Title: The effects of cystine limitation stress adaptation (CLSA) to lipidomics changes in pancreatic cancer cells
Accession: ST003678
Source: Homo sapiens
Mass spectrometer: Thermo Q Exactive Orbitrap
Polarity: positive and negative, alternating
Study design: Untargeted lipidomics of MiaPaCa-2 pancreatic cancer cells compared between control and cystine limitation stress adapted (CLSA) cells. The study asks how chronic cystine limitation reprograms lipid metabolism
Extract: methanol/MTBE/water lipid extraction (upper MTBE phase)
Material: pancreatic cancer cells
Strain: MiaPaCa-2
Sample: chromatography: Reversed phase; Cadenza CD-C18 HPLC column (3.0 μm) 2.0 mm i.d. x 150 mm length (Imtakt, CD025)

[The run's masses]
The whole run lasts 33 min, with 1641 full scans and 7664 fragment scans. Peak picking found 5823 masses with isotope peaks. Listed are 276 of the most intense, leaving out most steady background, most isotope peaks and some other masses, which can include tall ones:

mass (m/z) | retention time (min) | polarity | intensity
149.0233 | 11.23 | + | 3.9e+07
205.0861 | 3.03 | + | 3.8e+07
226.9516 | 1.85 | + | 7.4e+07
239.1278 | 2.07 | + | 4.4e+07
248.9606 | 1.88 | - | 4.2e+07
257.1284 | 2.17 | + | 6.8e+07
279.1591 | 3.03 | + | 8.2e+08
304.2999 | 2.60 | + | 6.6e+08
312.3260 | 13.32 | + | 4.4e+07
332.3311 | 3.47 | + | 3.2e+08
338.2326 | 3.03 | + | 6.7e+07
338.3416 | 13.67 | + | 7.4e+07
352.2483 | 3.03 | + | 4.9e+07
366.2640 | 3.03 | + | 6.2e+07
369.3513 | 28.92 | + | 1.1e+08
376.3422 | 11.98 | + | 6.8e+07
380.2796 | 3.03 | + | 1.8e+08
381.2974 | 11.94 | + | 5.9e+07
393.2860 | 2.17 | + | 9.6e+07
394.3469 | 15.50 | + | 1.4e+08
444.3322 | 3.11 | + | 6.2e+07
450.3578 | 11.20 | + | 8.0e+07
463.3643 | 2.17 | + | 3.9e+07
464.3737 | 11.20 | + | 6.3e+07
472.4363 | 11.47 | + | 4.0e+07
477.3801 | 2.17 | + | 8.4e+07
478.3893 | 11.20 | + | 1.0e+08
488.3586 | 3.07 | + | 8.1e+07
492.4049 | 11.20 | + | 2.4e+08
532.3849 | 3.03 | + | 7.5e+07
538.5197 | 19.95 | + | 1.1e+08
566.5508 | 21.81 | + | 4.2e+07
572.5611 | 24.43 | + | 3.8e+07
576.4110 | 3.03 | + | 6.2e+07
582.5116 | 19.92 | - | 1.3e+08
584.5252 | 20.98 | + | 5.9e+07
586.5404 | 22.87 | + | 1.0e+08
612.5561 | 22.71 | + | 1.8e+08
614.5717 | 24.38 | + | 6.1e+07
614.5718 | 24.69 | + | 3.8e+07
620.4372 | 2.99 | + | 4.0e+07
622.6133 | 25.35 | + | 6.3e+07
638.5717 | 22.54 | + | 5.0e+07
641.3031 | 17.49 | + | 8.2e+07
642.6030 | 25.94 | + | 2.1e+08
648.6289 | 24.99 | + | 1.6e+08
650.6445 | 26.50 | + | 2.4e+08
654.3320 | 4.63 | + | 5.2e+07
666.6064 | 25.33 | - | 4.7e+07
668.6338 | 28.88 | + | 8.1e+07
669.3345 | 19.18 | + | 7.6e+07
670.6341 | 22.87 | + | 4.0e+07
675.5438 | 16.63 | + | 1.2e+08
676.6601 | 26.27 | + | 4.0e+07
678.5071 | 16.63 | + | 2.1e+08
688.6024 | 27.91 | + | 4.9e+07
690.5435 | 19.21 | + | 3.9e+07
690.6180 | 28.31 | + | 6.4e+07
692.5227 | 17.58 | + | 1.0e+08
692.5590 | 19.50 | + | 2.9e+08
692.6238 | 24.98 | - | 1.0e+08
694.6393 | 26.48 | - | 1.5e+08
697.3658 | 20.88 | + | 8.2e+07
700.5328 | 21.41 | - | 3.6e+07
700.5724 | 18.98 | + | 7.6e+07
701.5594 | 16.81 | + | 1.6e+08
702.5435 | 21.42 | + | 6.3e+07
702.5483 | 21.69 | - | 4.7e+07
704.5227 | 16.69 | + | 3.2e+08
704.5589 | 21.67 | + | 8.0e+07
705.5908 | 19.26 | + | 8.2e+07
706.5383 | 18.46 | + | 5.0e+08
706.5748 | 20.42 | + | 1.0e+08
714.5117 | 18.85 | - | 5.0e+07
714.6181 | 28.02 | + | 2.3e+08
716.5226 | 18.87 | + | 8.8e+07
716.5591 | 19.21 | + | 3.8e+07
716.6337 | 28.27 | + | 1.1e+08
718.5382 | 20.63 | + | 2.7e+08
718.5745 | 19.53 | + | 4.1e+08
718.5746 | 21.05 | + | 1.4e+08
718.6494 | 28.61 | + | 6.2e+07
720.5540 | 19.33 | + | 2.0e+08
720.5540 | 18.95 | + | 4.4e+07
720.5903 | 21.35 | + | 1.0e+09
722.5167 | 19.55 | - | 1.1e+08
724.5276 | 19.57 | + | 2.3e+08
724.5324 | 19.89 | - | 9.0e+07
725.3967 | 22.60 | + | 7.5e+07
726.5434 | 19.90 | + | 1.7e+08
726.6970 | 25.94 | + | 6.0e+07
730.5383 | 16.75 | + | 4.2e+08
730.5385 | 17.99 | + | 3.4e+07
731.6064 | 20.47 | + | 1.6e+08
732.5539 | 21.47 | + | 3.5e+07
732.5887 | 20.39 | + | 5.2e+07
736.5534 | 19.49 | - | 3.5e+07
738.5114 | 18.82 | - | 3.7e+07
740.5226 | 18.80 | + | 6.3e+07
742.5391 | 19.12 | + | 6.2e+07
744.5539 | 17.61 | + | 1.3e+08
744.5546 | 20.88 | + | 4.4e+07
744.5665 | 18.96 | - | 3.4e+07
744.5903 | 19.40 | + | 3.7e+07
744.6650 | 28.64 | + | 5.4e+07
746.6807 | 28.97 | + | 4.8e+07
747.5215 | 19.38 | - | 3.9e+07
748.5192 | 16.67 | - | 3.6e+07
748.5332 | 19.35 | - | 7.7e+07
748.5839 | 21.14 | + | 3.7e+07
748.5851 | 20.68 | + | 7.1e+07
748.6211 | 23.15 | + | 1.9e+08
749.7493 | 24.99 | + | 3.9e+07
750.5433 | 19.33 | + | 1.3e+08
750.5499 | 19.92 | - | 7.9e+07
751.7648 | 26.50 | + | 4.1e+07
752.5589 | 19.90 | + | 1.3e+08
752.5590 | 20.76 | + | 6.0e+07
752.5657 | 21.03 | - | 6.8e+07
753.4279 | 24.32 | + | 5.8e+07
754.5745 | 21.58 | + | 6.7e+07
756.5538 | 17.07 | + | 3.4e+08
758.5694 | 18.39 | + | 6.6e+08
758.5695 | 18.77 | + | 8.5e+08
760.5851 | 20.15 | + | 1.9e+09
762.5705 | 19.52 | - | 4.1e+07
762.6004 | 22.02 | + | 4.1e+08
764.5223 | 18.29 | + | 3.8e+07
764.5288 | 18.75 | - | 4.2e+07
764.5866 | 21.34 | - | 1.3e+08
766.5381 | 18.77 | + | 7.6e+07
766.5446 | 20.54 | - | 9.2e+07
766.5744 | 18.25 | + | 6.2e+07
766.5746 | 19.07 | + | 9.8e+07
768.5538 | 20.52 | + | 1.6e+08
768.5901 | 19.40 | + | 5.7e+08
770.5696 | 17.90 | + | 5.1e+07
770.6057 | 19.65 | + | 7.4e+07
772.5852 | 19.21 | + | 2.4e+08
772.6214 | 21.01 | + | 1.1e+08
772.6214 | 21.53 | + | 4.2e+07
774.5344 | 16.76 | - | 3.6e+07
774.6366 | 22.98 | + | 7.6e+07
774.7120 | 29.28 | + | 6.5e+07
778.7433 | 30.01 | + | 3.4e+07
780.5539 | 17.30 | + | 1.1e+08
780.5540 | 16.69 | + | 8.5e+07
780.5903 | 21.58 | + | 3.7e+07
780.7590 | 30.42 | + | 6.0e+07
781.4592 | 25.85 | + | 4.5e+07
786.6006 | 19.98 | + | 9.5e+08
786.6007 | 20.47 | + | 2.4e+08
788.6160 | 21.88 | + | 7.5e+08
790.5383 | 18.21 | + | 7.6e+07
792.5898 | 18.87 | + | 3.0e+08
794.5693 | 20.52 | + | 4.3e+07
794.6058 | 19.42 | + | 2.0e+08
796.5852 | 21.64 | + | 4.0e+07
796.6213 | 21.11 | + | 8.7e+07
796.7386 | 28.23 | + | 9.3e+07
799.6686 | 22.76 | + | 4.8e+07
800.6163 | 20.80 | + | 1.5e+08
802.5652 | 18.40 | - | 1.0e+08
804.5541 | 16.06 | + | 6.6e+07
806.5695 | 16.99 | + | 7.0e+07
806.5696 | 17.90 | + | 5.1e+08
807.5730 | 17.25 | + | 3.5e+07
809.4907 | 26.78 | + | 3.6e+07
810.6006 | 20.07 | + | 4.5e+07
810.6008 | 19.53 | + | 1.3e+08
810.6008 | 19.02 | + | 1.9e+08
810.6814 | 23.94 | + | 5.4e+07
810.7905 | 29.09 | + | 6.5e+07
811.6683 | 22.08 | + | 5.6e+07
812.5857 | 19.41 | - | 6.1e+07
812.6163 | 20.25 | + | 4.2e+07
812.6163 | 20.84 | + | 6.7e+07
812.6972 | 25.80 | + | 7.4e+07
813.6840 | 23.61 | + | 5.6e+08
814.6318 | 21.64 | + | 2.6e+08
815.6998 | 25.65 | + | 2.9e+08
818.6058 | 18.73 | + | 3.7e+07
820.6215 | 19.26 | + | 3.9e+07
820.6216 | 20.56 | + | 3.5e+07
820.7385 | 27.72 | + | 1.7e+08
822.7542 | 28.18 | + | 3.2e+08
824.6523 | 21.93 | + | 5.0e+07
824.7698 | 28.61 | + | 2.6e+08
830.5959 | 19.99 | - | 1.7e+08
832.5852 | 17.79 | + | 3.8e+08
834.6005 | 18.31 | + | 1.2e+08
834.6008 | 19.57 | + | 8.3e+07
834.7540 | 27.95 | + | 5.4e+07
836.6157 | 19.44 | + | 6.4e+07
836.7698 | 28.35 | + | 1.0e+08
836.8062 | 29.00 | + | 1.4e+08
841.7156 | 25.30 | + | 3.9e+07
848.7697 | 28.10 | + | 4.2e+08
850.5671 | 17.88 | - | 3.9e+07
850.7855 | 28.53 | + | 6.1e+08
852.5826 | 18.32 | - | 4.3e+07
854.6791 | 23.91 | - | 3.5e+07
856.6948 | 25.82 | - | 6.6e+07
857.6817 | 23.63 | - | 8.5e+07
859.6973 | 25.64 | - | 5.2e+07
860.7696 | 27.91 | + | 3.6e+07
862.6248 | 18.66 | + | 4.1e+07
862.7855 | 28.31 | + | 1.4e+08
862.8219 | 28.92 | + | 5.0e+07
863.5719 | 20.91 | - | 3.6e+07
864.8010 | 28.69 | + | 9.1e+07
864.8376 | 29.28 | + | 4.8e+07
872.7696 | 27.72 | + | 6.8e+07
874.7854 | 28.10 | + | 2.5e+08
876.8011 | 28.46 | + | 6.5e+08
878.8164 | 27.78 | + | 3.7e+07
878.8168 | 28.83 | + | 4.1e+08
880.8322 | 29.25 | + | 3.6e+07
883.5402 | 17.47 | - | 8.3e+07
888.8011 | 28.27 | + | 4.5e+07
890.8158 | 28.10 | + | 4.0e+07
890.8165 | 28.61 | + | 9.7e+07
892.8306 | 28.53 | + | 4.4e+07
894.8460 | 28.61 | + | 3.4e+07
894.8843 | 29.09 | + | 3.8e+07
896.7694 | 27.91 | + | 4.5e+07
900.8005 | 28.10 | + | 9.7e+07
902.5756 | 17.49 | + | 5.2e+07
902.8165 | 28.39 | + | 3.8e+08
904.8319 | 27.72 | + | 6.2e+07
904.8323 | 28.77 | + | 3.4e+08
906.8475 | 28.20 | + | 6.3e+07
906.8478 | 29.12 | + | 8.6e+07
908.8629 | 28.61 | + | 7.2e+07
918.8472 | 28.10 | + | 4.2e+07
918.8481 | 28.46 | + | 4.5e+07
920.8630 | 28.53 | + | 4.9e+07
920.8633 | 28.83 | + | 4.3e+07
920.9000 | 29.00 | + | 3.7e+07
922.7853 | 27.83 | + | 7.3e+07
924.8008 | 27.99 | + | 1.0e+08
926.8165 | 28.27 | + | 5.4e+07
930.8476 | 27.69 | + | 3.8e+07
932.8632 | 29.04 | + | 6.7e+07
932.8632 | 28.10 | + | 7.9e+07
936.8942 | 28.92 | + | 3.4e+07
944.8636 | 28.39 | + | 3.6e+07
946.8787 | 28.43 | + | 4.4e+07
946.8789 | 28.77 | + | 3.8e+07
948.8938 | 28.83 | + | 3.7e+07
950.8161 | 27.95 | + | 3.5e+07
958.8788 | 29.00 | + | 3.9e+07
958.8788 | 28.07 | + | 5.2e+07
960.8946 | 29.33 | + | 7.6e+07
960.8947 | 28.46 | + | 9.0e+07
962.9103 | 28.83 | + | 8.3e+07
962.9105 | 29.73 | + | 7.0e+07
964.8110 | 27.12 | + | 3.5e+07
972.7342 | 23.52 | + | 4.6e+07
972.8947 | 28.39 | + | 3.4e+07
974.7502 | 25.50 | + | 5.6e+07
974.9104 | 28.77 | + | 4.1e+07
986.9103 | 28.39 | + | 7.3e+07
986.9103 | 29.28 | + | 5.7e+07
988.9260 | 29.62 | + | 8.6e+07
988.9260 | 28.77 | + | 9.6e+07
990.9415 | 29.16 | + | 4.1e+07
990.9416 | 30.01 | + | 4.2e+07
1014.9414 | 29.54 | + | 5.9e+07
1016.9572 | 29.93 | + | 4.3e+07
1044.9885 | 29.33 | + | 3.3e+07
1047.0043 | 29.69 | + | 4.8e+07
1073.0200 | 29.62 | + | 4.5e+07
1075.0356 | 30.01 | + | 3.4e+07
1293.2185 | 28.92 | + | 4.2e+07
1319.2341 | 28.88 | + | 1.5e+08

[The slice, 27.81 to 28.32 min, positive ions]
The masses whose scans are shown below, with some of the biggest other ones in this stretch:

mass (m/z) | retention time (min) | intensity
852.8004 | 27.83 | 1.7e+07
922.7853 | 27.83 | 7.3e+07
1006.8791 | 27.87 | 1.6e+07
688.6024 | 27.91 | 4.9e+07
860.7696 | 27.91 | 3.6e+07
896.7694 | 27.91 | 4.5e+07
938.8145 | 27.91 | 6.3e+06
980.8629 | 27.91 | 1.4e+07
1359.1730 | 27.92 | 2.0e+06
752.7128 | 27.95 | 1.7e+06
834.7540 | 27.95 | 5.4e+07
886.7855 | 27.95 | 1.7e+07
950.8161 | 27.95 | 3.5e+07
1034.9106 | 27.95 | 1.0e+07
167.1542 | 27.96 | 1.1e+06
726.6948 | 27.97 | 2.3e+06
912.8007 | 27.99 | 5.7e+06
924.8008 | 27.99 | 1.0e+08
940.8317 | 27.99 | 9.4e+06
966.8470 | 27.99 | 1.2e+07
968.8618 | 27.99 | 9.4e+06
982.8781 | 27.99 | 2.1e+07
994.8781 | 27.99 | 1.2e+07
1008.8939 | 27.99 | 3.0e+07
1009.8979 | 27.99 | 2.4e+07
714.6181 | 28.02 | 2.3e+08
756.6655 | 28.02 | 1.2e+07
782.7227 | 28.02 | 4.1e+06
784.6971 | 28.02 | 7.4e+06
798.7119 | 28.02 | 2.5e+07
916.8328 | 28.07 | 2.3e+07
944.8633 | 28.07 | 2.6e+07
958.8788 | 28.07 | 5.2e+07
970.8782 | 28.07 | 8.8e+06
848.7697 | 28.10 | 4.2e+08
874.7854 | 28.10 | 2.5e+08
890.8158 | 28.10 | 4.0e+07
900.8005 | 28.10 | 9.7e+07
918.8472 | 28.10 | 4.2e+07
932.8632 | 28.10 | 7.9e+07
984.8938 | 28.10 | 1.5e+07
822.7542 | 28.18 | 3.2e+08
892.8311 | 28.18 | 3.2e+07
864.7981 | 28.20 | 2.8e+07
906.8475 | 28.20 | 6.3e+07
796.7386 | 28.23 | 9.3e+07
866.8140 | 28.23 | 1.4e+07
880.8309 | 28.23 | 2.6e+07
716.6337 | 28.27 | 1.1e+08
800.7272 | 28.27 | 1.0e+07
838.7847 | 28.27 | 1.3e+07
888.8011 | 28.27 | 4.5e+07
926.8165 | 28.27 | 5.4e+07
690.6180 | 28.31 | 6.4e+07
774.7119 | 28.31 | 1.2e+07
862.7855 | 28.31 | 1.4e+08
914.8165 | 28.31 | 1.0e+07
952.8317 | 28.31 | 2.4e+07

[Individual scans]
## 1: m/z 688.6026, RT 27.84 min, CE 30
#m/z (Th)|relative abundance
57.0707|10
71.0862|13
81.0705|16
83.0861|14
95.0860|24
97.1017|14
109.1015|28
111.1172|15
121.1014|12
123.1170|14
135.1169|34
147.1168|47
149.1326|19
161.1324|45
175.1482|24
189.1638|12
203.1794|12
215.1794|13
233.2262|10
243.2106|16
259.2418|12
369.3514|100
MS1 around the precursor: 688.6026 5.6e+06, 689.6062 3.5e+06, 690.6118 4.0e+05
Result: cholesteryl ester; CE 20:5; C47H74O2; [M+NH4]+.
Peak formulas, by exact mass:
  57.0707 C4H9+
  71.0862 C5H11+
  81.0705 C6H9+
  83.0861 C6H11+
  95.0860 C7H11+
  97.1017 C7H13+
  109.1015 C8H13+
  111.1172 C8H15+
  121.1014 C9H13+
  123.1170 C9H15+
  135.1169 C10H15+
  147.1168 C11H15+
  149.1326 C11H17+
  161.1324 C12H17+
  175.1482 C13H19+
  189.1638 C14H21+
  203.1794 C15H23+
  215.1794 C16H23+
  233.2262 C17H29+
  243.2106 C18H27+
  259.2418 C19H31+
  369.3514 C27H45+

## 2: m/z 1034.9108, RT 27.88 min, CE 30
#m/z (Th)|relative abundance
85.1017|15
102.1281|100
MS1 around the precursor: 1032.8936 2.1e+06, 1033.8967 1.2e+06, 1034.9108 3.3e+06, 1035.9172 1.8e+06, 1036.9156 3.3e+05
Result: Ion formula probably C67H120NO6+.
Peak formulas, by exact mass:
  85.1017 C6H13+

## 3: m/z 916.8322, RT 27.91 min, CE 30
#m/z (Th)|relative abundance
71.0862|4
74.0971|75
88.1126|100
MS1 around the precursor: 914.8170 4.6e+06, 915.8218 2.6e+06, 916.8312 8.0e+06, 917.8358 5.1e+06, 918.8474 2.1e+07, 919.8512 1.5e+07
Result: Ion formula C58H110NO6+; adduct and structure open.
Peak formulas, by exact mass:
  71.0862 C5H11+

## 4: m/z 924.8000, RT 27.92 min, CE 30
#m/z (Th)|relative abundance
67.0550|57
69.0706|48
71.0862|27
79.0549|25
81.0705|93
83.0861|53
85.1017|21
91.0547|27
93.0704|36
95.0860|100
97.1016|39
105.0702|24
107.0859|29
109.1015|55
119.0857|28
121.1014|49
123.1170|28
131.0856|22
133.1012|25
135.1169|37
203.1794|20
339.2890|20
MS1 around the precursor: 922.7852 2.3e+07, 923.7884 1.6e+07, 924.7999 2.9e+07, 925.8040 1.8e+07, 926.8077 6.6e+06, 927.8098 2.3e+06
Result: Ion formula probably C59H106NO6+.
Peak formulas, by exact mass:
  67.0550 C5H7+
  69.0706 C5H9+
  71.0862 C5H11+
  79.0549 C6H7+
  81.0705 C6H9+
  83.0861 C6H11+
  85.1017 C6H13+
  91.0547 C7H7+
  93.0704 C7H9+
  95.0860 C7H11+
  97.1016 C7H13+
  105.0702 C8H9+
  107.0859 C8H11+
  109.1015 C8H13+
  119.0857 C9H11+
  121.1014 C9H13+
  123.1170 C9H15+
  131.0856 C10H11+
  133.1012 C10H13+
  135.1169 C10H15+
  203.1794 C15H23+
  339.2890 C21H39O3+

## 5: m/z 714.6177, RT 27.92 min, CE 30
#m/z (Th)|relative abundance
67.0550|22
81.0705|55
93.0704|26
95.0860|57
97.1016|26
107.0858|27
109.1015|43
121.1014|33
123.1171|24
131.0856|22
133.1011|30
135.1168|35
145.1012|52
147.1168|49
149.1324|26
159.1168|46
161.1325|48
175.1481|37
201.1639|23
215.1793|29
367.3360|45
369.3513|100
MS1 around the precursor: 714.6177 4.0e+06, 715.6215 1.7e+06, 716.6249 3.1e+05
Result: Level 3: CE 22:6 | C49H76O2 | [M+NH4]+.
Peak formulas, by exact mass:
  67.0550 C5H7+
  81.0705 C6H9+
  93.0704 C7H9+
  95.0860 C7H11+
  97.1016 C7H13+
  107.0858 C8H11+
  109.1015 C8H13+
  121.1014 C9H13+
  123.1171 C9H15+
  131.0856 C10H11+
  133.1011 C10H13+
  135.1168 C10H15+
  145.1012 C11H13+
  147.1168 C11H15+
  149.1324 C11H17+
  159.1168 C12H15+
  161.1325 C12H17+
  175.1481 C13H19+
  201.1639 C15H21+
  215.1793 C16H23+
  367.3360 C27H43+
  369.3513 C27H45+

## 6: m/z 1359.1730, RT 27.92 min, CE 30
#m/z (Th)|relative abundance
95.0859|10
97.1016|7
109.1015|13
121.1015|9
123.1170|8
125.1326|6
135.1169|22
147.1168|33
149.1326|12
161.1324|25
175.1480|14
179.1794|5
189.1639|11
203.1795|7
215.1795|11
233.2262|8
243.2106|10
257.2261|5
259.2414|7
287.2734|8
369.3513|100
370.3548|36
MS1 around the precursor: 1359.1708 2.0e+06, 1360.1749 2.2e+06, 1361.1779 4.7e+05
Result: A weak lead: CE 20:5, C47H74O2, [2M+NH4]+. This ion alone may not settle the call.
Peak formulas, by exact mass:
  95.0859 C7H11+
  97.1016 C7H13+
  109.1015 C8H13+
  121.1015 C9H13+
  123.1170 C9H15+
  125.1326 C9H17+
  135.1169 C10H15+
  147.1168 C11H15+
  149.1326 C11H17+
  161.1324 C12H17+
  175.1480 C13H19+
  179.1794 C13H23+
  189.1639 C14H21+
  203.1795 C15H23+
  215.1795 C16H23+
  233.2262 C17H29+
  243.2106 C18H27+
  257.2261 C19H29+
  259.2414 C19H31+
  287.2734 C21H35+
  369.3513 C27H45+

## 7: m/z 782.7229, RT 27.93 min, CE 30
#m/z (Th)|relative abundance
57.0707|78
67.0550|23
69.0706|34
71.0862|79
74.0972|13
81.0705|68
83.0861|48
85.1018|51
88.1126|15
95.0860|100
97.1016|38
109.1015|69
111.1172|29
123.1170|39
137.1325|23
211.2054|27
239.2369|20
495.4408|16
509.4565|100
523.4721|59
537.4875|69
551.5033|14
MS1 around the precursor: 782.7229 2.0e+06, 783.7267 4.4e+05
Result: Ion formula C48H96NO6+; adduct and structure open.
Peak formulas, by exact mass:
  57.0707 C4H9+
  67.0550 C5H7+
  69.0706 C5H9+
  71.0862 C5H11+
  81.0705 C6H9+
  83.0861 C6H11+
  85.1018 C6H13+
  95.0860 C7H11+
  97.1016 C7H13+
  109.1015 C8H13+
  111.1172 C8H15+
  123.1170 C9H15+
  137.1325 C10H17+
  211.2054 C14H27O+
  239.2369 C16H31O+
  495.4408 C31H59O4+
  509.4565 C32H61O4+
  523.4721 C33H63O4+
  537.4875 C34H65O4+
  551.5033 C35H67O4+

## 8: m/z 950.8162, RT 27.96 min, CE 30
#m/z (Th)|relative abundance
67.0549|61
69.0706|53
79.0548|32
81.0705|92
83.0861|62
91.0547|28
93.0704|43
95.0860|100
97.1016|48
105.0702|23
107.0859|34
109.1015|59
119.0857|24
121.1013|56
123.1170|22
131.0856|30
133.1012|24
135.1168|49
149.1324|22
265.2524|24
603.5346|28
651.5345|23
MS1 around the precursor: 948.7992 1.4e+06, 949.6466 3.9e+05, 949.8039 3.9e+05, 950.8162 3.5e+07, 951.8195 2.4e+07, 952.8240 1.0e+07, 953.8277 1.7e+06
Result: Level 3: TG 58:7 | C61H104O6 | [M+NH4]+.
Peak formulas, by exact mass:
  67.0549 C5H7+
  69.0706 C5H9+
  79.0548 C6H7+
  81.0705 C6H9+
  83.0861 C6H11+
  91.0547 C7H7+
  93.0704 C7H9+
  95.0860 C7H11+
  97.1016 C7H13+
  105.0702 C8H9+
  107.0859 C8H11+
  109.1015 C8H13+
  119.0857 C9H11+
  121.1013 C9H13+
  123.1170 C9H15+
  131.0856 C10H11+
  133.1012 C10H13+
  135.1168 C10H15+
  149.1324 C11H17+
  265.2524 C18H33O+
  603.5346 C39H71O4+
  651.5345 C43H71O4+

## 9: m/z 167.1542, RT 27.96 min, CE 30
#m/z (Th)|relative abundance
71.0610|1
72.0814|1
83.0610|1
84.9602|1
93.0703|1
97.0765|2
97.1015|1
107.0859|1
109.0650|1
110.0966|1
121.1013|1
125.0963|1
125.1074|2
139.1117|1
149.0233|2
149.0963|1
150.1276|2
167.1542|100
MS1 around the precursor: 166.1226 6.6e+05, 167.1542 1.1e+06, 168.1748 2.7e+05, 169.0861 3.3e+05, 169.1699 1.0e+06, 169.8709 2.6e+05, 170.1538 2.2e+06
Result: Ion formula C10H19N2+; adduct and structure open.
Peak formulas, by exact mass:
  71.0610 C3H7N2+ (loss of C7H12)
  72.0814 C4H10N+ (loss of C6H9N)
  83.0610 C4H7N2+ (loss of C6H12)
  93.0703 C7H9+ (loss of C3H10N2)
  97.0765 C5H9N2+ (loss of C5H10)
  97.1015 C7H13+ (loss of C3H6N2)
  107.0859 C8H11+ (loss of C2H8N2)
  110.0966 C7H12N+ (loss of C3H7N)
  121.1013 C9H13+ (loss of CH6N2)
  125.1074 C7H13N2+ (loss of C3H6)
  150.1276 C10H16N+ (loss of NH3)
  167.1542 C10H19N2+ (precursor)

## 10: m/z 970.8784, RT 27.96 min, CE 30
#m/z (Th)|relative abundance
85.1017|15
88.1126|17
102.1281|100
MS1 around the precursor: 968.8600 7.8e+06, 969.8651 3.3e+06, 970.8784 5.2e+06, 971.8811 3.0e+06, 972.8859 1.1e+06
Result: Fragments with one fitting formula: 102.1281 C6H16N+, 88.1126 C5H14N+, 85.1017 C6H13+. Formula: undetermined. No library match.

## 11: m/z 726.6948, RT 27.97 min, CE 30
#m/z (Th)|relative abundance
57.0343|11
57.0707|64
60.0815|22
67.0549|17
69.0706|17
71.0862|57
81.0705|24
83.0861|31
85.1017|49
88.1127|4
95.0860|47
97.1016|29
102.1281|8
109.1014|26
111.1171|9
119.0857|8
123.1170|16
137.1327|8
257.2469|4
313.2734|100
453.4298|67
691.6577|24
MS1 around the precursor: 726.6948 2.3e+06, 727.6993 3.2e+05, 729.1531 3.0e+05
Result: Ion formula C45H92NO5+; adduct and structure open. Likely class: Glycerolipids.
Peak formulas, by exact mass:
  57.0343 C3H5O+
  57.0707 C4H9+
  67.0549 C5H7+
  69.0706 C5H9+
  71.0862 C5H11+
  81.0705 C6H9+
  83.0861 C6H11+
  85.1017 C6H13+
  95.0860 C7H11+
  97.1016 C7H13+
  109.1014 C8H13+
  111.1171 C8H15+
  119.0857 C9H11+
  123.1170 C9H15+
  137.1327 C10H17+
  257.2469 C16H33O2+
  313.2734 C19H37O3+
  453.4298 C29H57O3+
  691.6577 C45H87O4+ (loss of H2O + NH3)

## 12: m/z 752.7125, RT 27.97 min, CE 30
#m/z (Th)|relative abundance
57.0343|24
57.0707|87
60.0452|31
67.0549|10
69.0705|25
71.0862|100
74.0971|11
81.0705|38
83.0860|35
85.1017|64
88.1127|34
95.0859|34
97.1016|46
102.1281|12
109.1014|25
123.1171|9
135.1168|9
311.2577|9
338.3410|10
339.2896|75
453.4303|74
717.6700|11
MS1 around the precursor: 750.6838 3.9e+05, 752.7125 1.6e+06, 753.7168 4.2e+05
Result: Ion formula C47H94NO5+; adduct and structure open. Likely class: Glycerolipids.
Peak formulas, by exact mass:
  57.0343 C3H5O+
  57.0707 C4H9+
  67.0549 C5H7+
  69.0705 C5H9+
  71.0862 C5H11+
  81.0705 C6H9+
  83.0860 C6H11+
  85.1017 C6H13+
  95.0859 C7H11+
  97.1016 C7H13+
  109.1014 C8H13+
  123.1171 C9H15+
  135.1168 C10H15+
  311.2577 C19H35O3+
  338.3410 C22H44NO+
  339.2896 C21H39O3+
  453.4303 C29H57O3+

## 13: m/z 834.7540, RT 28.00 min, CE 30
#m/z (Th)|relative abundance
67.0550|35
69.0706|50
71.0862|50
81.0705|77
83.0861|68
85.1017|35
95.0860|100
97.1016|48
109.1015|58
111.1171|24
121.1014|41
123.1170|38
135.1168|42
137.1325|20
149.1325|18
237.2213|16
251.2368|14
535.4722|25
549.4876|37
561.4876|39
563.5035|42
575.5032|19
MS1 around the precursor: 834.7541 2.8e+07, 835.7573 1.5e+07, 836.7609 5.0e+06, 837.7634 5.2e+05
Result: [M+NH4]+ of TG 49:2, C52H96O6 (rule-based lipid annotation).
Peak formulas, by exact mass:
  67.0550 C5H7+
  69.0706 C5H9+
  71.0862 C5H11+
  81.0705 C6H9+
  83.0861 C6H11+
  85.1017 C6H13+
  95.0860 C7H11+
  97.1016 C7H13+
  109.1015 C8H13+
  111.1171 C8H15+
  121.1014 C9H13+
  123.1170 C9H15+
  135.1168 C10H15+
  137.1325 C10H17+
  149.1325 C11H17+
  237.2213 C16H29O+
  251.2368 C17H31O+
  535.4722 C34H63O4+
  549.4876 C35H65O4+
  561.4876 C36H65O4+
  563.5035 C36H67O4+
  575.5032 C37H67O4+

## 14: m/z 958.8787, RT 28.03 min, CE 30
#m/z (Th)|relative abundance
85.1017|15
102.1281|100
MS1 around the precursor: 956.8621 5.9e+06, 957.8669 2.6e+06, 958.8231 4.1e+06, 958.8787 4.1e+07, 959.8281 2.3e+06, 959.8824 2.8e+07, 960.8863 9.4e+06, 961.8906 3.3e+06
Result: Ion formula probably C61H116NO6+.
Peak formulas, by exact mass:
  85.1017 C6H13+

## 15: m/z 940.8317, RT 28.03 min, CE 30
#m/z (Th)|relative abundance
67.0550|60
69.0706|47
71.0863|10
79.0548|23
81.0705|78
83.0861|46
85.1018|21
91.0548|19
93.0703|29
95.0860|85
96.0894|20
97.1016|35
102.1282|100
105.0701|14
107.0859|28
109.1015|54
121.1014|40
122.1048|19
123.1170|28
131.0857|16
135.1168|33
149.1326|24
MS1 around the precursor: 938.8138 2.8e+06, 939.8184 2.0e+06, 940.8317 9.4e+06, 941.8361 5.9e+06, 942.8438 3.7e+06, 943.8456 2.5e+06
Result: Ion formula C60H110NO6+; adduct and structure open. Likely class: Glycerolipids.
Peak formulas, by exact mass:
  67.0550 C5H7+
  69.0706 C5H9+
  71.0863 C5H11+
  79.0548 C6H7+
  81.0705 C6H9+
  83.0861 C6H11+
  85.1018 C6H13+
  91.0548 C7H7+
  93.0703 C7H9+
  95.0860 C7H11+
  97.1016 C7H13+
  105.0701 C8H9+
  107.0859 C8H11+
  109.1015 C8H13+
  121.1014 C9H13+
  123.1170 C9H15+
  131.0857 C10H11+
  135.1168 C10H15+
  149.1326 C11H17+

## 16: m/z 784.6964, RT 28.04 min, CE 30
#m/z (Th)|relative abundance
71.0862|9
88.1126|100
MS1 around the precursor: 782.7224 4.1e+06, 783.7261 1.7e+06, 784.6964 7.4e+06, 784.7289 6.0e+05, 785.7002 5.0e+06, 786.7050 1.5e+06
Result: Fragments with one fitting formula: 88.1126 C5H14N+, 71.0862 C5H11+. Formula: undetermined. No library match.

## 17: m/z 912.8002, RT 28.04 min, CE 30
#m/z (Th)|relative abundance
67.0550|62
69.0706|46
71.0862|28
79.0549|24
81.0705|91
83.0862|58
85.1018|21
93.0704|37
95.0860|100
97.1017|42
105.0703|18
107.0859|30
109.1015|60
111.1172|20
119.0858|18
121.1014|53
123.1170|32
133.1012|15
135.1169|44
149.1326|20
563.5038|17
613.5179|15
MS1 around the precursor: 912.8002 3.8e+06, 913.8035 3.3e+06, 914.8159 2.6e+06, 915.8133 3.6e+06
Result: Ion C58H106NO6+, likely [M+NH4]+ of C58H102O6; structure open. Likely class: Glycerolipids. This scan alone may not settle the call.
Peak formulas, by exact mass:
  67.0550 C5H7+
  69.0706 C5H9+
  71.0862 C5H11+
  79.0549 C6H7+
  81.0705 C6H9+
  83.0862 C6H11+
  85.1018 C6H13+
  93.0704 C7H9+
  95.0860 C7H11+
  97.1017 C7H13+
  105.0703 C8H9+
  107.0859 C8H11+
  109.1015 C8H13+
  111.1172 C8H15+
  119.0858 C9H11+
  121.1014 C9H13+
  123.1170 C9H15+
  133.1012 C10H13+
  135.1169 C10H15+
  149.1326 C11H17+
  563.5038 C36H67O4+
  613.5179 C40H69O4+

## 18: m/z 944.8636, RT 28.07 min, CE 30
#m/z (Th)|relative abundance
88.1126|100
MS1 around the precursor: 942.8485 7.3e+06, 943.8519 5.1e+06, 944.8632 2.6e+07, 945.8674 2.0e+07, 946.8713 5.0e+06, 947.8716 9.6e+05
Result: Ion formula probably C60H114NO6+.

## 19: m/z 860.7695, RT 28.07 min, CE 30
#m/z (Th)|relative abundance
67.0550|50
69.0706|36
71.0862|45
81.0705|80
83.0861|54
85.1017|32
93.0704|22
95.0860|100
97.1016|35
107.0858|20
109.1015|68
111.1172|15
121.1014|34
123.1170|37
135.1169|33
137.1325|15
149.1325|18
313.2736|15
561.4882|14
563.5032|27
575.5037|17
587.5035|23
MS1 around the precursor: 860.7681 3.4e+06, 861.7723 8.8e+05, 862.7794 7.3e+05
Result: Ion C54H102NO6+, likely [M+NH4]+ of C54H98O6; structure open. Likely class: Glycerolipids.
Peak formulas, by exact mass:
  67.0550 C5H7+
  69.0706 C5H9+
  71.0862 C5H11+
  81.0705 C6H9+
  83.0861 C6H11+
  85.1017 C6H13+
  93.0704 C7H9+
  95.0860 C7H11+
  97.1016 C7H13+
  107.0858 C8H11+
  109.1015 C8H13+
  111.1172 C8H15+
  121.1014 C9H13+
  123.1170 C9H15+
  135.1169 C10H15+
  137.1325 C10H17+
  149.1325 C11H17+
  313.2736 C19H37O3+
  561.4882 C36H65O4+
  563.5032 C36H67O4+
  575.5037 C37H67O4+
  587.5035 C38H67O4+

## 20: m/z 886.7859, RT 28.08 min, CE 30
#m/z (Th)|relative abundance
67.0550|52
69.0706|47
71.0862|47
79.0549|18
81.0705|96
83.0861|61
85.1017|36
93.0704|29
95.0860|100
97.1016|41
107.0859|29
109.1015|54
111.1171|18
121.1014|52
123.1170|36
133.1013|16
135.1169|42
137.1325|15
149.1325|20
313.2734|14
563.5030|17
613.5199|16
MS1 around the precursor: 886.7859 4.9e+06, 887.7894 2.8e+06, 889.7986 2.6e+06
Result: Ion formula probably C56H104NO6+.
Peak formulas, by exact mass:
  67.0550 C5H7+
  69.0706 C5H9+
  71.0862 C5H11+
  79.0549 C6H7+
  81.0705 C6H9+
  83.0861 C6H11+
  85.1017 C6H13+
  93.0704 C7H9+
  95.0860 C7H11+
  97.1016 C7H13+
  107.0859 C8H11+
  109.1015 C8H13+
  111.1171 C8H15+
  121.1014 C9H13+
  123.1170 C9H15+
  133.1013 C10H13+
  135.1169 C10H15+
  137.1325 C10H17+
  149.1325 C11H17+
  313.2734 C19H37O3+
  563.5030 C36H67O4+
  613.5199 C40H69O4+

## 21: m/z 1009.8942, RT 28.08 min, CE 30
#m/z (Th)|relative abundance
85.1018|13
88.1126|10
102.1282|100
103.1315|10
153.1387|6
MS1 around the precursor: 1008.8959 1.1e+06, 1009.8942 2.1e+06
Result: Fragments with one fitting formula: 153.1387 C9H17N2+, 102.1282 C6H16N+, 88.1126 C5H14N+, 85.1018 C6H13+. Formula: undetermined. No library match.

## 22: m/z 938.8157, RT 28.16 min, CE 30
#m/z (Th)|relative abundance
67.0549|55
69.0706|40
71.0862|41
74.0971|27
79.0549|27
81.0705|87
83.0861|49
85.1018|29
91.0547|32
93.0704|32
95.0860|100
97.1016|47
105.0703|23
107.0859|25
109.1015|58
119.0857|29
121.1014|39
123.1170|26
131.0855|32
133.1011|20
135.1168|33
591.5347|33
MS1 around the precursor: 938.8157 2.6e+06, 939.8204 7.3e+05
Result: Ion formula C60H108NO6+; adduct and structure open. Likely class: Glycerolipids.
Peak formulas, by exact mass:
  67.0549 C5H7+
  69.0706 C5H9+
  71.0862 C5H11+
  79.0549 C6H7+
  81.0705 C6H9+
  83.0861 C6H11+
  85.1018 C6H13+
  91.0547 C7H7+
  93.0704 C7H9+
  95.0860 C7H11+
  97.1016 C7H13+
  105.0703 C8H9+
  107.0859 C8H11+
  109.1015 C8H13+
  119.0857 C9H11+
  121.1014 C9H13+
  123.1170 C9H15+
  131.0855 C10H11+
  133.1011 C10H13+
  135.1168 C10H15+
  591.5347 C38H71O4+

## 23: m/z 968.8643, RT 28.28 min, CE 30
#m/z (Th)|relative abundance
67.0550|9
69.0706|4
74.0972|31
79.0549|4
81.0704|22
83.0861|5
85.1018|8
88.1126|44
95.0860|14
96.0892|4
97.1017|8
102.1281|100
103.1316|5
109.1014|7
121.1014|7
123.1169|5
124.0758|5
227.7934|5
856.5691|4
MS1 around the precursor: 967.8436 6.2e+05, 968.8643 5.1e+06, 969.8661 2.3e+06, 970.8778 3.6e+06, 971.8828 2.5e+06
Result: Ion formula probably C62H114NO6+. This scan alone may not settle the call.
Peak formulas, by exact mass:
  67.0550 C5H7+
  69.0706 C5H9+
  79.0549 C6H7+
  81.0704 C6H9+
  83.0861 C6H11+
  85.1018 C6H13+
  95.0860 C7H11+
  97.1017 C7H13+
  109.1014 C8H13+
  121.1014 C9H13+
  123.1169 C9H15+

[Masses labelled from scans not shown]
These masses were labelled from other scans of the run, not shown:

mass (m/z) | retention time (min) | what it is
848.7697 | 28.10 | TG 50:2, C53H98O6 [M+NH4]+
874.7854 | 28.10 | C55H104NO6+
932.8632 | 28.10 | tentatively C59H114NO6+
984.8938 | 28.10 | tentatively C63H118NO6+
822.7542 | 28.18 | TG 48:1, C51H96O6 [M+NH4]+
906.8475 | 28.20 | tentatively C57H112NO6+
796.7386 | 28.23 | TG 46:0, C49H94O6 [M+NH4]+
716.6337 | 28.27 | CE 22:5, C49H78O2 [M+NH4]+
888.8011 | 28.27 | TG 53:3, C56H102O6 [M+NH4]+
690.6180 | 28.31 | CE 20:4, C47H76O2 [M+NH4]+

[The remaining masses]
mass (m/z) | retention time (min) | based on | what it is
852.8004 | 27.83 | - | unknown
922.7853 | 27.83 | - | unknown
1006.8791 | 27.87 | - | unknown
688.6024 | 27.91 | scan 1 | CE 20:5, C47H74O2 [M+NH4]+
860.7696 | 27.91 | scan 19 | probably C54H98O6 [M+NH4]+
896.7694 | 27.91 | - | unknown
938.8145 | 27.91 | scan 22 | C60H108NO6+
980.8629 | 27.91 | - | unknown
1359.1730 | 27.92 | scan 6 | tentatively CE 20:5, C47H74O2 [2M+NH4]+
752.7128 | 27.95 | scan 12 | C47H94NO5+
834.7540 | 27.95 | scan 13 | TG 49:2, C52H96O6 [M+NH4]+
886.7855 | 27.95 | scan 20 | tentatively C56H104NO6+
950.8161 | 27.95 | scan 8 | TG 58:7, C61H104O6 [M+NH4]+
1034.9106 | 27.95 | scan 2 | tentatively C67H120NO6+
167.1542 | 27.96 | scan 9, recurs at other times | C10H19N2+ (perhaps background, or a peak's tail)
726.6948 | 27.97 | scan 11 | C45H92NO5+
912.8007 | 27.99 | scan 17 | probably C58H102O6 [M+NH4]+
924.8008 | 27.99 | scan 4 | tentatively C59H106NO6+
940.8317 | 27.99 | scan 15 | C60H110NO6+
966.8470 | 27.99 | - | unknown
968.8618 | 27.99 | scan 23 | tentatively C62H114NO6+
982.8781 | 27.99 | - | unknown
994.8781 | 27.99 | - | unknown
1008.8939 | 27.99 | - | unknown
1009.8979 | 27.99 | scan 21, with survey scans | probably an isotope peak of 1008.8939
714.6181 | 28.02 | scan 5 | CE 22:6, C49H76O2 [M+NH4]+
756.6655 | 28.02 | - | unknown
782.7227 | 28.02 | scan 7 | C48H96NO6+
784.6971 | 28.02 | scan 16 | unknown
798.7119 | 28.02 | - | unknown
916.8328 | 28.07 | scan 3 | C58H110NO6+
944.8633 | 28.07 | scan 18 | tentatively C60H114NO6+
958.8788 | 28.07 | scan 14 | tentatively C61H116NO6+
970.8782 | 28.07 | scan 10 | unknown
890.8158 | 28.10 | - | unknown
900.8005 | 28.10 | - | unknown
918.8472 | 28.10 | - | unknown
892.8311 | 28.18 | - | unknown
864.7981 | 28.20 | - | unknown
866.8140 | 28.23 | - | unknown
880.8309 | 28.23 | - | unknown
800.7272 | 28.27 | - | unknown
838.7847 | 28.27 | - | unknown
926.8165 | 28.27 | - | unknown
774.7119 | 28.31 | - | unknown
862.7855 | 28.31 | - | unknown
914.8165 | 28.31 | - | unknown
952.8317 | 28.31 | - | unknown